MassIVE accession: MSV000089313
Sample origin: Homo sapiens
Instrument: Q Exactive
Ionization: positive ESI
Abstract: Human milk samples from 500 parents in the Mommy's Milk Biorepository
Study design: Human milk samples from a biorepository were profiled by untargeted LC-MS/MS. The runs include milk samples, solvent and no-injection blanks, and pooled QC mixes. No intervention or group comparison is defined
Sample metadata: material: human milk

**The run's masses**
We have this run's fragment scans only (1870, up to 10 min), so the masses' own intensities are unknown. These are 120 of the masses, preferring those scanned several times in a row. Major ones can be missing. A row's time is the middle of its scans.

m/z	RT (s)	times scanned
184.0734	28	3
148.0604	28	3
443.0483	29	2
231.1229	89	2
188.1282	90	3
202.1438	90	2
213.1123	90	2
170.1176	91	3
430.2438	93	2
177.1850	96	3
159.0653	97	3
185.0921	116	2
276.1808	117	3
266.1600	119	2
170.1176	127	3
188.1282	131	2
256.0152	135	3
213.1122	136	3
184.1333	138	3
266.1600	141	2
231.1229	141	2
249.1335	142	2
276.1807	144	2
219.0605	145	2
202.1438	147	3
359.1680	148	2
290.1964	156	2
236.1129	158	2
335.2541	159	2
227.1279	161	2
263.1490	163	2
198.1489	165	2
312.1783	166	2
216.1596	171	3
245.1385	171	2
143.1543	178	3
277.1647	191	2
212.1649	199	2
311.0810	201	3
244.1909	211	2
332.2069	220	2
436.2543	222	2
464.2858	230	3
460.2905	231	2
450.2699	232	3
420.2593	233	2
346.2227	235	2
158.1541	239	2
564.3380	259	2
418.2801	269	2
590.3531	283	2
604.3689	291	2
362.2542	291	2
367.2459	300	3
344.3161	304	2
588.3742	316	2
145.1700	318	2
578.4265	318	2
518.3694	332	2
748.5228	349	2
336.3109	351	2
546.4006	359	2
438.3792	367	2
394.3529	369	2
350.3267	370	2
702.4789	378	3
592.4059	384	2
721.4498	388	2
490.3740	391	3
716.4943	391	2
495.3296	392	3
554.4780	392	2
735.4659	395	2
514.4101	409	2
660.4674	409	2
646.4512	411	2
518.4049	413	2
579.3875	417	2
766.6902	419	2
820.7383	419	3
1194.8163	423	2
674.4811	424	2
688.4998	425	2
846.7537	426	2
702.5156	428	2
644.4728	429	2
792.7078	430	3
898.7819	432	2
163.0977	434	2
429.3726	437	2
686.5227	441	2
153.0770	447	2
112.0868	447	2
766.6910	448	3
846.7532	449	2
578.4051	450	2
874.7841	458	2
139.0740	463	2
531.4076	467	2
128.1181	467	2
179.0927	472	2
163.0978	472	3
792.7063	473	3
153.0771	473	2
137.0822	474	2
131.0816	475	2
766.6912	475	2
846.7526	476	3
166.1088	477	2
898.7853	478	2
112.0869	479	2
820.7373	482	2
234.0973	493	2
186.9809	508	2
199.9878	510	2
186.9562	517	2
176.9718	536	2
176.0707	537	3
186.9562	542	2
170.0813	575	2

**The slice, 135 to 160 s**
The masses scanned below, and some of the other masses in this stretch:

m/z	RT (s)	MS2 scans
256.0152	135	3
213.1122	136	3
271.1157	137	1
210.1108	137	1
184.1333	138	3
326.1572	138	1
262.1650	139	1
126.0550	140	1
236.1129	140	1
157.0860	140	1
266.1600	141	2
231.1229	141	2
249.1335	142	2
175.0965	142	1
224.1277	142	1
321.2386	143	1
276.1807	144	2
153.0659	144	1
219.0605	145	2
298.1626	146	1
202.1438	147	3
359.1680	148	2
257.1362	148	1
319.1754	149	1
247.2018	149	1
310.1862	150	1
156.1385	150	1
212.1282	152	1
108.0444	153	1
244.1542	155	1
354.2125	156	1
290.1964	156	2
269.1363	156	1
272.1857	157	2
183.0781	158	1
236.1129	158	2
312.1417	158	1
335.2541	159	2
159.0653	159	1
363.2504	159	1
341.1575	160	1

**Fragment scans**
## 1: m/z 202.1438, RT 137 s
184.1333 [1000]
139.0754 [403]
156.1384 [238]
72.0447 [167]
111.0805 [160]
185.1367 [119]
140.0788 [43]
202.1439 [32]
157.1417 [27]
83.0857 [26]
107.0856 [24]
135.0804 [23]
C10H20NO3+; most likely C10H19NO3 as [M+H]+. No structure assigned. Likely class: Fatty Acyls.
Peak formulas, by exact mass: 72.0447: C3H6NO+; 111.0805: C7H11O+ (C3H9NO2 lost); 139.0754: C8H11O2+; 156.1384: C9H18NO+ (CH2O2 lost); 184.1333: C10H18NO2+ (H2O lost); 202.1439: precursor
Ranked candidates for C10H19NO3 [M+H]+: 19% 8-(dimethylamino)-8-oxooctanoic acid, CN(C)C(=O)CCCCCCC(=O)O (in silico); 81% none of these

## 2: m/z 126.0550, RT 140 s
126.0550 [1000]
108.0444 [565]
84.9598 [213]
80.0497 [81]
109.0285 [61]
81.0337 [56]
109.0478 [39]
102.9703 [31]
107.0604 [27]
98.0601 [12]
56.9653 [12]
C6H8NO2+; most likely C6H7NO2 as [M+H]+. No structure assigned. Likely class: Phenols.
Peak formulas, by exact mass: 80.0497: C5H6N+ (CH2O2 lost); 81.0337: C5H5O+ (CH3NO lost); 108.0444: C6H6NO+ (H2O lost); 109.0285: C6H5O2+ (NH3 lost); 126.0550: precursor
Ranked candidates for C6H7NO2 [M+H]+: 6% 4-aminobenzene-1,3-diol, Nc1ccc(O)cc1O; 6% 4-Aminocatechol, Nc1ccc(O)c(O)c1; 6% 3-aminobenzene-1,2-diol, Nc1cccc(O)c1O; 5% 2-aminobenzene-1,3-diol, Nc1c(O)cccc1O; 4% aminohydroquinone, Nc1cc(O)ccc1O; 73% none of these

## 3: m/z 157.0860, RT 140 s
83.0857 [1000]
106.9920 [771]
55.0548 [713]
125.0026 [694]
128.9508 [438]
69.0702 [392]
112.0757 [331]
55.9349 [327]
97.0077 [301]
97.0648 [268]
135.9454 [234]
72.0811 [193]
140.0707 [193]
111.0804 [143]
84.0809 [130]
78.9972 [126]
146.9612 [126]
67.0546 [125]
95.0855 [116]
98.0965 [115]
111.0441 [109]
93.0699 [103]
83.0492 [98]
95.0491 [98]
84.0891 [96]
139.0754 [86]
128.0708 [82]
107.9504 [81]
Precursor loses CH2O2 to 111.0804, C2H6O to 111.0441, C2H4O2 to 97.0648, C2H2O3 to 83.0857. By mass alone: 128.0708 C6H10NO2+, 112.0757 C6H10NO+, 111.0804 C7H11O+, 111.0441 C6H7O2+, 97.0648 C6H9O+, 95.0855 C7H11+, 95.0491 C6H7O+, 93.0699 C7H9+, 84.0809 C5H10N+, 83.0857 C6H11+, 83.0492 C5H7O+, 69.0702 C5H9+, 67.0546 C5H7+, 55.0548 C4H7+. No formula scored well. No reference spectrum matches.

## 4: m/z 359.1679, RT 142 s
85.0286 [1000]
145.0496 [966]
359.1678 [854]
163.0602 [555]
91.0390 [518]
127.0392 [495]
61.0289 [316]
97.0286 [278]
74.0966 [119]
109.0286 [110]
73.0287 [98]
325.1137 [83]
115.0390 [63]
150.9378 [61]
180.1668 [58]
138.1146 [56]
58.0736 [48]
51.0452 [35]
By mass alone: 163.0602 C6H11O5+, 145.0496 C6H9O4+, 127.0392 C6H7O3+, 115.0390 C5H7O3+, 109.0286 C6H5O2+, 97.0286 C5H5O2+, 91.0390 C3H7O3+, 85.0286 C4H5O2+, 74.0966 C4H12N+, 73.0287 C3H5O2+, 61.0289 C2H5O2+. No formula scored well. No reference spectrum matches.

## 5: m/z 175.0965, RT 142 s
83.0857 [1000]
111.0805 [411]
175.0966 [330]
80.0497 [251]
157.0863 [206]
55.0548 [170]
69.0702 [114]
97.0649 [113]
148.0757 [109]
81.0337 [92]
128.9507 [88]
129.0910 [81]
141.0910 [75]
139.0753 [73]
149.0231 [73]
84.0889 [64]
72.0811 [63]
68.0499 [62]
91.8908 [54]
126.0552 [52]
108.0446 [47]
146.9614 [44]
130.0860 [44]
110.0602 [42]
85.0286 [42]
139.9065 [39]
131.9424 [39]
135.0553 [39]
Composition C8H15O4+; not identified further. Likely class: Fatty Acyls.
Peak formulas, by exact mass: 55.0548: C4H7+; 69.0702: C5H9+; 81.0337: C5H5O+; 83.0857: C6H11+ (C2H4O4 lost); 85.0286: C4H5O2+ (C4H10O2 lost); 97.0649: C6H9O+ (C2H6O3 lost); 111.0805: C7H11O+ (CH2O2 + H2O lost); 129.0910: C7H13O2+ (CH2O2 lost); 139.0753: C8H11O2+ (2 H2O lost); 157.0863: C8H13O3+ (H2O lost); 175.0966: precursor

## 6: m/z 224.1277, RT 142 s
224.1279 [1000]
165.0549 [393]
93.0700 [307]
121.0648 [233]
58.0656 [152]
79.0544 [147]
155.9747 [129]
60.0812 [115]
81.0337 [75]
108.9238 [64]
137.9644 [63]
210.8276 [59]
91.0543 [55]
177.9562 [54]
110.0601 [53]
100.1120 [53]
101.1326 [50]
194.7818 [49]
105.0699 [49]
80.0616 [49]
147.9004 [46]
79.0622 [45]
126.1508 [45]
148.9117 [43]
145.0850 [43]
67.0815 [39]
Composition C12H18NO3+; not identified further.
Peak formulas, by exact mass: 58.0656: C3H8N+; 60.0812: C3H10N+; 79.0544: C6H7+; 81.0337: C5H5O+; 91.0543: C7H7+; 93.0700: C7H9+; 100.1120: C6H14N+; 105.0699: C8H9+; 110.0601: C6H8NO+; 121.0648: C8H9O+; 145.0850: C7H13O3+ (C5H5N lost); 165.0549: C9H9O3+ (C3H9N lost); 224.1279: precursor

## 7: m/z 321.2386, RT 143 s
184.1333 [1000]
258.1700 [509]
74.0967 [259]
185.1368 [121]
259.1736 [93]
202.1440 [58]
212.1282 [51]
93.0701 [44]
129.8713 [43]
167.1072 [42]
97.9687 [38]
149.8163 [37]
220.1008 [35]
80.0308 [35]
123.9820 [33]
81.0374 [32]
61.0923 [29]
By mass alone: 74.0967 C4H12N+. Formula candidates: C15H33N2O5+ 0.19. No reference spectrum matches.

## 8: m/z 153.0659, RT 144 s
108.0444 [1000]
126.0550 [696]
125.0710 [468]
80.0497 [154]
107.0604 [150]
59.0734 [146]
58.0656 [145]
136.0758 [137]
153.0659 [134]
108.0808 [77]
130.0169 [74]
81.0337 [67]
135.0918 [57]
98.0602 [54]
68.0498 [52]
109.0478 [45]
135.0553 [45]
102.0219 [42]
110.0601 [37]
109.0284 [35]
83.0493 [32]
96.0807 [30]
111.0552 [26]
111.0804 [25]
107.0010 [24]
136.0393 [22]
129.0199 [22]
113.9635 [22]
C7H9N2O2+; most likely C7H8N2O2 as [M+H]+. No structure assigned.
Peak formulas, by exact mass: 68.0498: C4H6N+ (C3H3NO2 lost); 80.0497: C5H6N+ (C2H3NO2 lost); 81.0337: C5H5O+ (C2H4N2O lost); 98.0602: C5H8NO+ (C2HNO lost); 107.0604: C6H7N2+ (CH2O2 lost); 108.0444: C6H6NO+ (CH3NO lost); 125.0710: C6H9N2O+ (CO lost); 126.0550: C6H8NO2+ (HCN lost); 135.0553: C7H7N2O+ (H2O lost); 153.0659: precursor

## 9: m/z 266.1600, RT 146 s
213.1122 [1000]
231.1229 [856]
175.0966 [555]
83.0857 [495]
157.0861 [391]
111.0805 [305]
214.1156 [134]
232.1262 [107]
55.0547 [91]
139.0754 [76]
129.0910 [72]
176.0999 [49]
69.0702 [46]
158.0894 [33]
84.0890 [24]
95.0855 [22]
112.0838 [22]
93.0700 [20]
Tentatively the lipid MG 8:1;O2 (C11H20O6, [M+NH4]+).
Peak formulas, by exact mass: 55.0547: C4H7+; 69.0702: C5H9+; 83.0857: C6H11+; 111.0805: C7H11O+; 129.0910: C7H13O2+; 139.0754: C8H11O2+; 157.0861: C8H13O3+; 175.0966: C8H15O4+ (C3H9NO2 lost); 213.1122: C11H17O4+ (2 H2O + NH3 lost); 231.1229: C11H19O5+ (H2O + NH3 lost)

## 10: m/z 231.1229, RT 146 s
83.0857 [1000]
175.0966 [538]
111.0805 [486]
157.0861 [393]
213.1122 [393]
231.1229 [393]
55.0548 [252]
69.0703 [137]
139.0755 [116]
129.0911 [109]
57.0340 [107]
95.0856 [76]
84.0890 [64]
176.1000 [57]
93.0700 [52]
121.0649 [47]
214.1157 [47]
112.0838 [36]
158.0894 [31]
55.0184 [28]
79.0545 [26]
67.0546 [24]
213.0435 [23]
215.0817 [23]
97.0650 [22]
Elutes with scan 9, and together they fit one molecule, C11H20O6, as [M+NH4]+ there and [M+H-H2O]+ here. So this ion is probably C11H19O5+.
Peak formulas, by exact mass: 55.0184: C3H3O+; 55.0548: C4H7+; 67.0546: C5H7+; 69.0703: C5H9+; 79.0545: C6H7+; 83.0857: C6H11+; 93.0700: C7H9+; 95.0856: C7H11+; 97.0650: C6H9O+; 111.0805: C7H11O+; 121.0649: C8H9O+; 129.0911: C7H13O2+; 139.0755: C8H11O2+ (C3H8O3 lost); 157.0861: C8H13O3+ (C3H6O2 lost); 175.0966: C8H15O4+ (C3H4O lost); 213.1122: C11H17O4+ (H2O lost); 231.1229: precursor

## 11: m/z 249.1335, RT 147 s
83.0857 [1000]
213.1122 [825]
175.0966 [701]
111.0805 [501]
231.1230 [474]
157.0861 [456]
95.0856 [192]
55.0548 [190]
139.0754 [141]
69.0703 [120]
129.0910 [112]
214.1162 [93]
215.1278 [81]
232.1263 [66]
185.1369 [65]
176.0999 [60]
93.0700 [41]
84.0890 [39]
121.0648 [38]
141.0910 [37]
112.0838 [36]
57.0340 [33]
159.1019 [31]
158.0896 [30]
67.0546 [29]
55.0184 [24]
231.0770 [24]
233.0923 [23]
Comes out with scan 9, and the two masses fit one molecule, C11H20O6, as [M+NH4]+ there and [M+H]+ here. Tentatively the lipid MG 8:1;O2 (C11H20O6, [M+H]+).
Peak formulas, by exact mass: 55.0548: C4H7+; 69.0703: C5H9+; 83.0857: C6H11+; 93.0700: C7H9+; 95.0856: C7H11+; 111.0805: C7H11O+; 129.0910: C7H13O2+; 139.0754: C8H11O2+; 157.0861: C8H13O3+ (C3H8O3 lost); 175.0966: C8H15O4+ (C3H6O2 lost); 213.1122: C11H17O4+ (2 H2O lost); 231.1230: C11H19O5+ (H2O lost)

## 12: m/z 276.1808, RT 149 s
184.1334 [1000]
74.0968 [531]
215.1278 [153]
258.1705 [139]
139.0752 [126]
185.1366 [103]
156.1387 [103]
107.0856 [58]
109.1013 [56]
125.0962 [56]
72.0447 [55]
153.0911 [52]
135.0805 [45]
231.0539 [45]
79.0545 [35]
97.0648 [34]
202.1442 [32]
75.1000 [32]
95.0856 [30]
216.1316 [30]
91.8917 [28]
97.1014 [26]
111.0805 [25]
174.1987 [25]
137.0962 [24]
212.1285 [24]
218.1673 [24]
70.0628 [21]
C13H26NO5+; most likely C13H25NO5 as [M+H]+. No structure assigned.
Peak formulas, by exact mass: 72.0447: C3H6NO+; 74.0968: C4H12N+; 107.0856: C8H11+; 109.1013: C8H13+; 125.0962: C8H13O+; 135.0805: C9H11O+; 139.0752: C8H11O2+; 156.1387: C9H18NO+; 184.1334: C10H18NO2+ (C3H8O3 lost); 215.1278: C11H19O4+ (C2H7NO lost); 258.1705: C13H24NO4+ (H2O lost)

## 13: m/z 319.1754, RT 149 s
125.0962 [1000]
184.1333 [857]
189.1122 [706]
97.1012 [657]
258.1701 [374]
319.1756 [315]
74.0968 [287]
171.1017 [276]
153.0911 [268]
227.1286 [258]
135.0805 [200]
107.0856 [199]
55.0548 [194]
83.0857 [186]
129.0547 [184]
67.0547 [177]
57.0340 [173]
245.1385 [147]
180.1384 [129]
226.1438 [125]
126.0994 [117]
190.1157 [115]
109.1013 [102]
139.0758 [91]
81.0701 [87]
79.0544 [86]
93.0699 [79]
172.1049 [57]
C15H27O7+; most likely C15H26O7 as [M+H]+. No structure assigned.
Peak formulas, by exact mass: 55.0548: C4H7+; 57.0340: C3H5O+; 67.0547: C5H7+; 79.0544: C6H7+; 81.0701: C6H9+; 83.0857: C6H11+; 93.0699: C7H9+; 97.1012: C7H13+; 107.0856: C8H11+; 109.1013: C8H13+; 125.0962: C8H13O+; 129.0547: C6H9O3+; 135.0805: C9H11O+; 139.0758: C8H11O2+; 153.0911: C9H13O2+; 171.1017: C9H15O3+; 189.1122: C9H17O4+; 227.1286: C12H19O4+ (C3H8O3 lost); 245.1385: C12H21O5+ (C3H6O2 lost); 319.1756: precursor

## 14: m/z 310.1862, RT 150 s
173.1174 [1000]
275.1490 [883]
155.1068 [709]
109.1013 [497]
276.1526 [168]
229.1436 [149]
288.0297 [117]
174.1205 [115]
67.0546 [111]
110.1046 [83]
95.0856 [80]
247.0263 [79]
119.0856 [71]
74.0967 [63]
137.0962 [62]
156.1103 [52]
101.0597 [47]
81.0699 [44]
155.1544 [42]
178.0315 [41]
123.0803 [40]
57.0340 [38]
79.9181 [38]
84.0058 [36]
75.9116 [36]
C13H28NO7+; most likely C13H24O7 as [M+NH4]+. No structure assigned.
Peak formulas, by exact mass: 67.0546: C5H7+; 81.0699: C6H9+; 95.0856: C7H11+; 101.0597: C5H9O2+; 109.1013: C8H13+; 119.0856: C9H11+; 123.0803: C8H11O+; 137.0962: C9H13O+; 155.1068: C9H15O2+; 173.1174: C9H17O3+; 229.1436: C12H21O4+; 275.1490: C13H23O6+ (H2O + NH3 lost)

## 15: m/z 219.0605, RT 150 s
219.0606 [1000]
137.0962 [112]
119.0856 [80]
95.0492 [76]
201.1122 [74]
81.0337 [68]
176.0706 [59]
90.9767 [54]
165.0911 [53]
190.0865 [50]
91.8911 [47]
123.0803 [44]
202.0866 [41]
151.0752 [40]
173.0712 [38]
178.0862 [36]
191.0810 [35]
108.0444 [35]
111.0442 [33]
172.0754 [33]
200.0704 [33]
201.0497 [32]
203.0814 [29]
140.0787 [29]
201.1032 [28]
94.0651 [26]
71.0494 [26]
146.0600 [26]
Precursor loses H2O to 201.0497. By mass alone: 119.0856 C9H11+, 108.0444 C6H6NO+, 94.0651 C6H8N+, 81.0337 C5H5O+. No formula scored well. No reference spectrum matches.

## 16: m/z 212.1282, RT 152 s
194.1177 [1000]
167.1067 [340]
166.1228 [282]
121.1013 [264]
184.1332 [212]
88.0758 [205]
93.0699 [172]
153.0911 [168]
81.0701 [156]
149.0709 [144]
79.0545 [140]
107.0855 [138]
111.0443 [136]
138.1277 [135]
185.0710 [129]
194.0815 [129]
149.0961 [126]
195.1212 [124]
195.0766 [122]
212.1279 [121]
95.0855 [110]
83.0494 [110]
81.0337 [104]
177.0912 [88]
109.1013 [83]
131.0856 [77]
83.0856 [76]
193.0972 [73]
Composition C11H18NO3+; not identified further.
Peak formulas, by exact mass: 79.0545: C6H7+; 81.0337: C5H5O+; 81.0701: C6H9+; 83.0494: C5H7O+; 83.0856: C6H11+; 88.0758: C4H10NO+; 93.0699: C7H9+; 95.0855: C7H11+; 107.0855: C8H11+; 109.1013: C8H13+; 111.0443: C6H7O2+; 121.1013: C9H13+ (C2H5NO3 lost); 131.0856: C10H11+; 138.1277: C9H16N+ (C2H2O3 lost); 149.0961: C10H13O+ (CH5NO2 lost); 153.0911: C9H13O2+ (C2H5NO lost); 166.1228: C10H16NO+ (CH2O2 lost); 167.1067: C10H15O2+ (CH3NO lost); 177.0912: C11H13O2+ (H2O + NH3 lost); 184.1332: C10H18NO2+ (CO lost); 194.1177: C11H16NO2+ (H2O lost); 212.1279: precursor

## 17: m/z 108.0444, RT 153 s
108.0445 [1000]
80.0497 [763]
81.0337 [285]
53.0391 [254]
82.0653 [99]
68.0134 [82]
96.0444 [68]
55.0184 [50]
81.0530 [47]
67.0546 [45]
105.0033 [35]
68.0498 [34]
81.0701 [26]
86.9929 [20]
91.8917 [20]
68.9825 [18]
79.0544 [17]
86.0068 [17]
Composition C6H6NO+; not identified further.
Peak formulas, by exact mass: 53.0391: C4H5+ (C2HNO lost); 55.0184: C3H3O+ (C3H3N lost); 68.0134: C3H2NO+ (C3H4 lost); 80.0497: C5H6N+ (CO lost); 81.0337: C5H5O+ (HCN lost); 108.0445: precursor
Ranked candidates: 18% 3-amino-4-hydroxycyclohexa-2,5-dien-1-one, NC1=CC(=O)C=CC1O as [M+H-H2O]+; 5% Pyridine-3-carbaldehyde, O=Cc1cccnc1 as [M+H]+; 77% none of these

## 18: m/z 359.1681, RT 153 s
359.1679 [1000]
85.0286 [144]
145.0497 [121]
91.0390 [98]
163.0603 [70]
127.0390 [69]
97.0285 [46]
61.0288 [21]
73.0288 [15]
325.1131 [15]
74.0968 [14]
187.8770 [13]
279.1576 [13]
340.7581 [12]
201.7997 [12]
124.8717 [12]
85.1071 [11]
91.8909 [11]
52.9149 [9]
C15H28NaO8+; most likely C15H28O8 as [M+Na]+. No structure assigned. Likely class: Glycerolipids. This ion alone may not settle the call.
Peak formulas, by exact mass: 61.0288: C2H5O2+; 73.0288: C3H5O2+; 85.0286: C4H5O2+; 91.0390: C3H7O3+; 97.0285: C5H5O2+; 127.0390: C6H7O3+; 145.0497: C6H9O4+; 163.0603: C6H11O5+; 279.1576: C14H24NaO4+ (CH4O4 lost); 359.1679: precursor

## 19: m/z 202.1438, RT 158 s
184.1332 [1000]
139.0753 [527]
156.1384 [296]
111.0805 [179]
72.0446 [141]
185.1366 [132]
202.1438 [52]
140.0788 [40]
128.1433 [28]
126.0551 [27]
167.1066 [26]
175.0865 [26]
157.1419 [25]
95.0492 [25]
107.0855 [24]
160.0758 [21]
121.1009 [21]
C10H20NO3+; most likely C10H19NO3 as [M+H]+. No structure assigned. Likely class: Fatty Acyls.
Peak formulas, by exact mass: 72.0446: C3H6NO+; 111.0805: C7H11O+ (C3H9NO2 lost); 139.0753: C8H11O2+; 156.1384: C9H18NO+ (CH2O2 lost); 184.1332: C10H18NO2+ (H2O lost); 202.1438: precursor
Ranked candidates for C10H19NO3 [M+H]+: 19% 8-(dimethylamino)-8-oxooctanoic acid, CN(C)C(=O)CCCCCCC(=O)O (in silico); 81% none of these

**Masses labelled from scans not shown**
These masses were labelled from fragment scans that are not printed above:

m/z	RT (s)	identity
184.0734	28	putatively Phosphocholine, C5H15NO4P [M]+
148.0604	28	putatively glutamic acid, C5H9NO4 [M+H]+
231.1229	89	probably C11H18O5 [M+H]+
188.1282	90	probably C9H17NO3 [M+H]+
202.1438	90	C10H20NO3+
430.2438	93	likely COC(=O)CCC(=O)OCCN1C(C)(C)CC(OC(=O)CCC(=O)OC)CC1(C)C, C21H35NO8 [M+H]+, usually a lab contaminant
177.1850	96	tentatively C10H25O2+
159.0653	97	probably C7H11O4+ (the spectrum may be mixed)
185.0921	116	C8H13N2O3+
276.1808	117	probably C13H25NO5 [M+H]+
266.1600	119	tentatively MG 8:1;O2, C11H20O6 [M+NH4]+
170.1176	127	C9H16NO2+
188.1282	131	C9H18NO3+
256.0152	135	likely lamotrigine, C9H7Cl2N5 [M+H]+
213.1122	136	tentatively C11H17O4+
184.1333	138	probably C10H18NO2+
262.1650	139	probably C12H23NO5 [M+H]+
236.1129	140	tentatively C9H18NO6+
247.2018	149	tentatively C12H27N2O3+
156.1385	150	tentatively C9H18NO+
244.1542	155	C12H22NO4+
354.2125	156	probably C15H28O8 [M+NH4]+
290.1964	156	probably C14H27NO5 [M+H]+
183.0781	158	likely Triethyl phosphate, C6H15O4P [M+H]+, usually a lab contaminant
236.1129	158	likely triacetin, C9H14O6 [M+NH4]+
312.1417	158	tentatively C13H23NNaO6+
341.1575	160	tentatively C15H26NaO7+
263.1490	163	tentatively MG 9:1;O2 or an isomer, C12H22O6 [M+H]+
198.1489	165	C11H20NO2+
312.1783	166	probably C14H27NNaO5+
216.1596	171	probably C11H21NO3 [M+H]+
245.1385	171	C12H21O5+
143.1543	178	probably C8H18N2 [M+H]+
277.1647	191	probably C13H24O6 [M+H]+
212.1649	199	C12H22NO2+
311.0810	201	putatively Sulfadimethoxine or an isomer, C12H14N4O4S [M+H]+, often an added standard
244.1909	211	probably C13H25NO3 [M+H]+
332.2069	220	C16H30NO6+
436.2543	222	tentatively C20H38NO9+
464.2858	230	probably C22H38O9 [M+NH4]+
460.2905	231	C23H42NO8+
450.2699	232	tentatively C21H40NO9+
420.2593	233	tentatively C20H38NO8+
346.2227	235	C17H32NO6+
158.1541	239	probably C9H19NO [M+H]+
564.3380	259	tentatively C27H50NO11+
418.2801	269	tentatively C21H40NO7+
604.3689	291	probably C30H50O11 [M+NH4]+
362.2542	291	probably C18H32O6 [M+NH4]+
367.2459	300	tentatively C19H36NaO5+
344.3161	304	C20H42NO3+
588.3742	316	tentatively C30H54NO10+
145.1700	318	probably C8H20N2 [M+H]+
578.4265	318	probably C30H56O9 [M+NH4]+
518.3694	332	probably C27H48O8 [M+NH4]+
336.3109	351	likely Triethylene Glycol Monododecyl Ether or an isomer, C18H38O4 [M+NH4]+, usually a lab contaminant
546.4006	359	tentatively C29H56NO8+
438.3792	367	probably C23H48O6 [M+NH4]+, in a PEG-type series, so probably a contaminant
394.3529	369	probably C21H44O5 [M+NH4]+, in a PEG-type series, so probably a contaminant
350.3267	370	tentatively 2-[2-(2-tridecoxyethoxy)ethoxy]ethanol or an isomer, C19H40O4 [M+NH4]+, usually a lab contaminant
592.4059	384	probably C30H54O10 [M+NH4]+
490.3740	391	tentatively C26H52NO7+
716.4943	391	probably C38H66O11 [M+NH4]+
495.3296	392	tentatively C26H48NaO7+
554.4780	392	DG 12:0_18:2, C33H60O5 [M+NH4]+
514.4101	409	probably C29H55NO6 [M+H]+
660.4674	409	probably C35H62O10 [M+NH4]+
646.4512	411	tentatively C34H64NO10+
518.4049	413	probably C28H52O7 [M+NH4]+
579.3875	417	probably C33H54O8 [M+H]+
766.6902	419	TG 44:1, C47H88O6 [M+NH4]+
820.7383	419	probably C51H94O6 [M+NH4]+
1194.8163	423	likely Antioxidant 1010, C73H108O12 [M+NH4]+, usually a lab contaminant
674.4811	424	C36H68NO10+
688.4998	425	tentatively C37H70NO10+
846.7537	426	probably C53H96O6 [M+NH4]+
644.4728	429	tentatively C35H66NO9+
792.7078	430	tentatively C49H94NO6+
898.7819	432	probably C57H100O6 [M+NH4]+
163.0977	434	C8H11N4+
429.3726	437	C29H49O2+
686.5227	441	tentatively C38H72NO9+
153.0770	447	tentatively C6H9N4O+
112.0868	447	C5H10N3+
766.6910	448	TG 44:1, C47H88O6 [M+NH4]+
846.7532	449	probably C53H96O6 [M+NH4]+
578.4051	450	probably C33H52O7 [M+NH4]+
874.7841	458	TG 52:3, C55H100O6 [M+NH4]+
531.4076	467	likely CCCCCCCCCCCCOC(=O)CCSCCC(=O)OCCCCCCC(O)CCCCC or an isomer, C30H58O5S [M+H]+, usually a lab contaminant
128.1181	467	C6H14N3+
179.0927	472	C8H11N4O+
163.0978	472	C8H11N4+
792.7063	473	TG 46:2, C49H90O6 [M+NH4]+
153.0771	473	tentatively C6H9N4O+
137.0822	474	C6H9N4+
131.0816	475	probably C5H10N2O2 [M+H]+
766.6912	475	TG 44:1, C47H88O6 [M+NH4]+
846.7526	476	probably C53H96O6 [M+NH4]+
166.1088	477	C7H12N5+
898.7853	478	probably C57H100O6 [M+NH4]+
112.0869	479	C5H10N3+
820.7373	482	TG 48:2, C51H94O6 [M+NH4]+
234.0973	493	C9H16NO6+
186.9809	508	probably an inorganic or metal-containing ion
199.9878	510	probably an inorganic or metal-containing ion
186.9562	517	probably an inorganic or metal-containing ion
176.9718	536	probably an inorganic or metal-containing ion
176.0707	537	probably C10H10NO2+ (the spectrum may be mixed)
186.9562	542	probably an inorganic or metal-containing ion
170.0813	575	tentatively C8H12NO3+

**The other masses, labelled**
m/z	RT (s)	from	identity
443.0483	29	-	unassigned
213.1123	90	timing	probably [M+H-H2O]+ of the molecule that gives 231.1229 (C11H18O5)
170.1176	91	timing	probably [M+H-H2O]+ of the molecule that gives 188.1282 (C9H17NO3)
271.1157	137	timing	probably [M+Na]+ of the molecule that gives 249.1335 (tentatively MG 8:1;O2)
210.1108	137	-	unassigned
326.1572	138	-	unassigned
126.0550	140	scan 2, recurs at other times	probably C6H7NO2 [M+H]+ (perhaps background, or a peak's tail)
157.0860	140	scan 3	unassigned
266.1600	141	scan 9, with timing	probably [M+NH4]+ of the molecule that gives 249.1335 (tentatively MG 8:1;O2)
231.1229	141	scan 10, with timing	probably [M+H-H2O]+ of the molecule that gives 249.1335 (tentatively MG 8:1;O2)
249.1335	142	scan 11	tentatively MG 8:1;O2, C11H20O6 [M+H]+
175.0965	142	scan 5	C8H15O4+
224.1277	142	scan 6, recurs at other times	C12H18NO3+ (perhaps background, or a peak's tail)
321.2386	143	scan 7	unassigned
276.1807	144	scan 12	probably C13H25NO5 [M+H]+
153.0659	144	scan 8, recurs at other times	probably C7H8N2O2 [M+H]+ (perhaps background, or a peak's tail)
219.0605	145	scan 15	unassigned
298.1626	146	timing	probably [M+Na]+ of the molecule that gives 276.1807 (C13H25NO5)
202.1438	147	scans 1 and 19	probably C10H19NO3 [M+H]+
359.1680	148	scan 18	probably C15H28O8 [M+Na]+
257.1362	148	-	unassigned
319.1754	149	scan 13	probably C15H26O7 [M+H]+
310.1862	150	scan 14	probably C13H24O7 [M+NH4]+
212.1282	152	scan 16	C11H18NO3+
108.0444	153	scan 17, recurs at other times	C6H6NO+ (perhaps background, or a peak's tail)
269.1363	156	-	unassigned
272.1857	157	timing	probably [M+H-H2O]+ of the molecule that gives 290.1964 (C14H27NO5)
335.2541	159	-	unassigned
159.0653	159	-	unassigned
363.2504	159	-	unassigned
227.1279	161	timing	probably [M+H-2H2O]+ of the molecule that gives 263.1490 (tentatively MG 9:1;O2 or an isomer)
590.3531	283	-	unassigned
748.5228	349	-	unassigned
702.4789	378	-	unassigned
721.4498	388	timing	probably [M+Na]+ of the molecule that gives 716.4943 (C38H66O11)
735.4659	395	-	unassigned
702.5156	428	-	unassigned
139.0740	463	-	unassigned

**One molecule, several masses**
- At 89 s, 2 masses probably come from one molecule, C11H18O5: 231.1229 [M+H]+ and 213.1123 [M+H-H2O]+.
- At 90 s, 2 masses probably come from one molecule, C9H17NO3: 188.1282 [M+H]+ and 170.1176 [M+H-H2O]+.
- At 142 s, 4 masses probably come from one molecule, tentatively MG 8:1;O2 (C11H20O6): 249.1335 [M+H]+, 271.1157 [M+Na]+, 266.1600 [M+NH4]+ and 231.1229 [M+H-H2O]+.
- At 144 s, 2 masses probably come from one molecule, C13H25NO5: 276.1807 [M+H]+ and 298.1626 [M+Na]+.
- At 156 s, 2 masses probably come from one molecule, C14H27NO5: 290.1964 [M+H]+ and 272.1857 [M+H-H2O]+.
- At 163 s, 2 masses probably come from one molecule, tentatively MG 9:1;O2 or an isomer (C12H22O6): 263.1490 [M+H]+ and 227.1279 [M+H-2H2O]+.
- At 391 s, 2 masses probably come from one molecule, C38H66O11: 716.4943 [M+NH4]+ and 721.4498 [M+Na]+.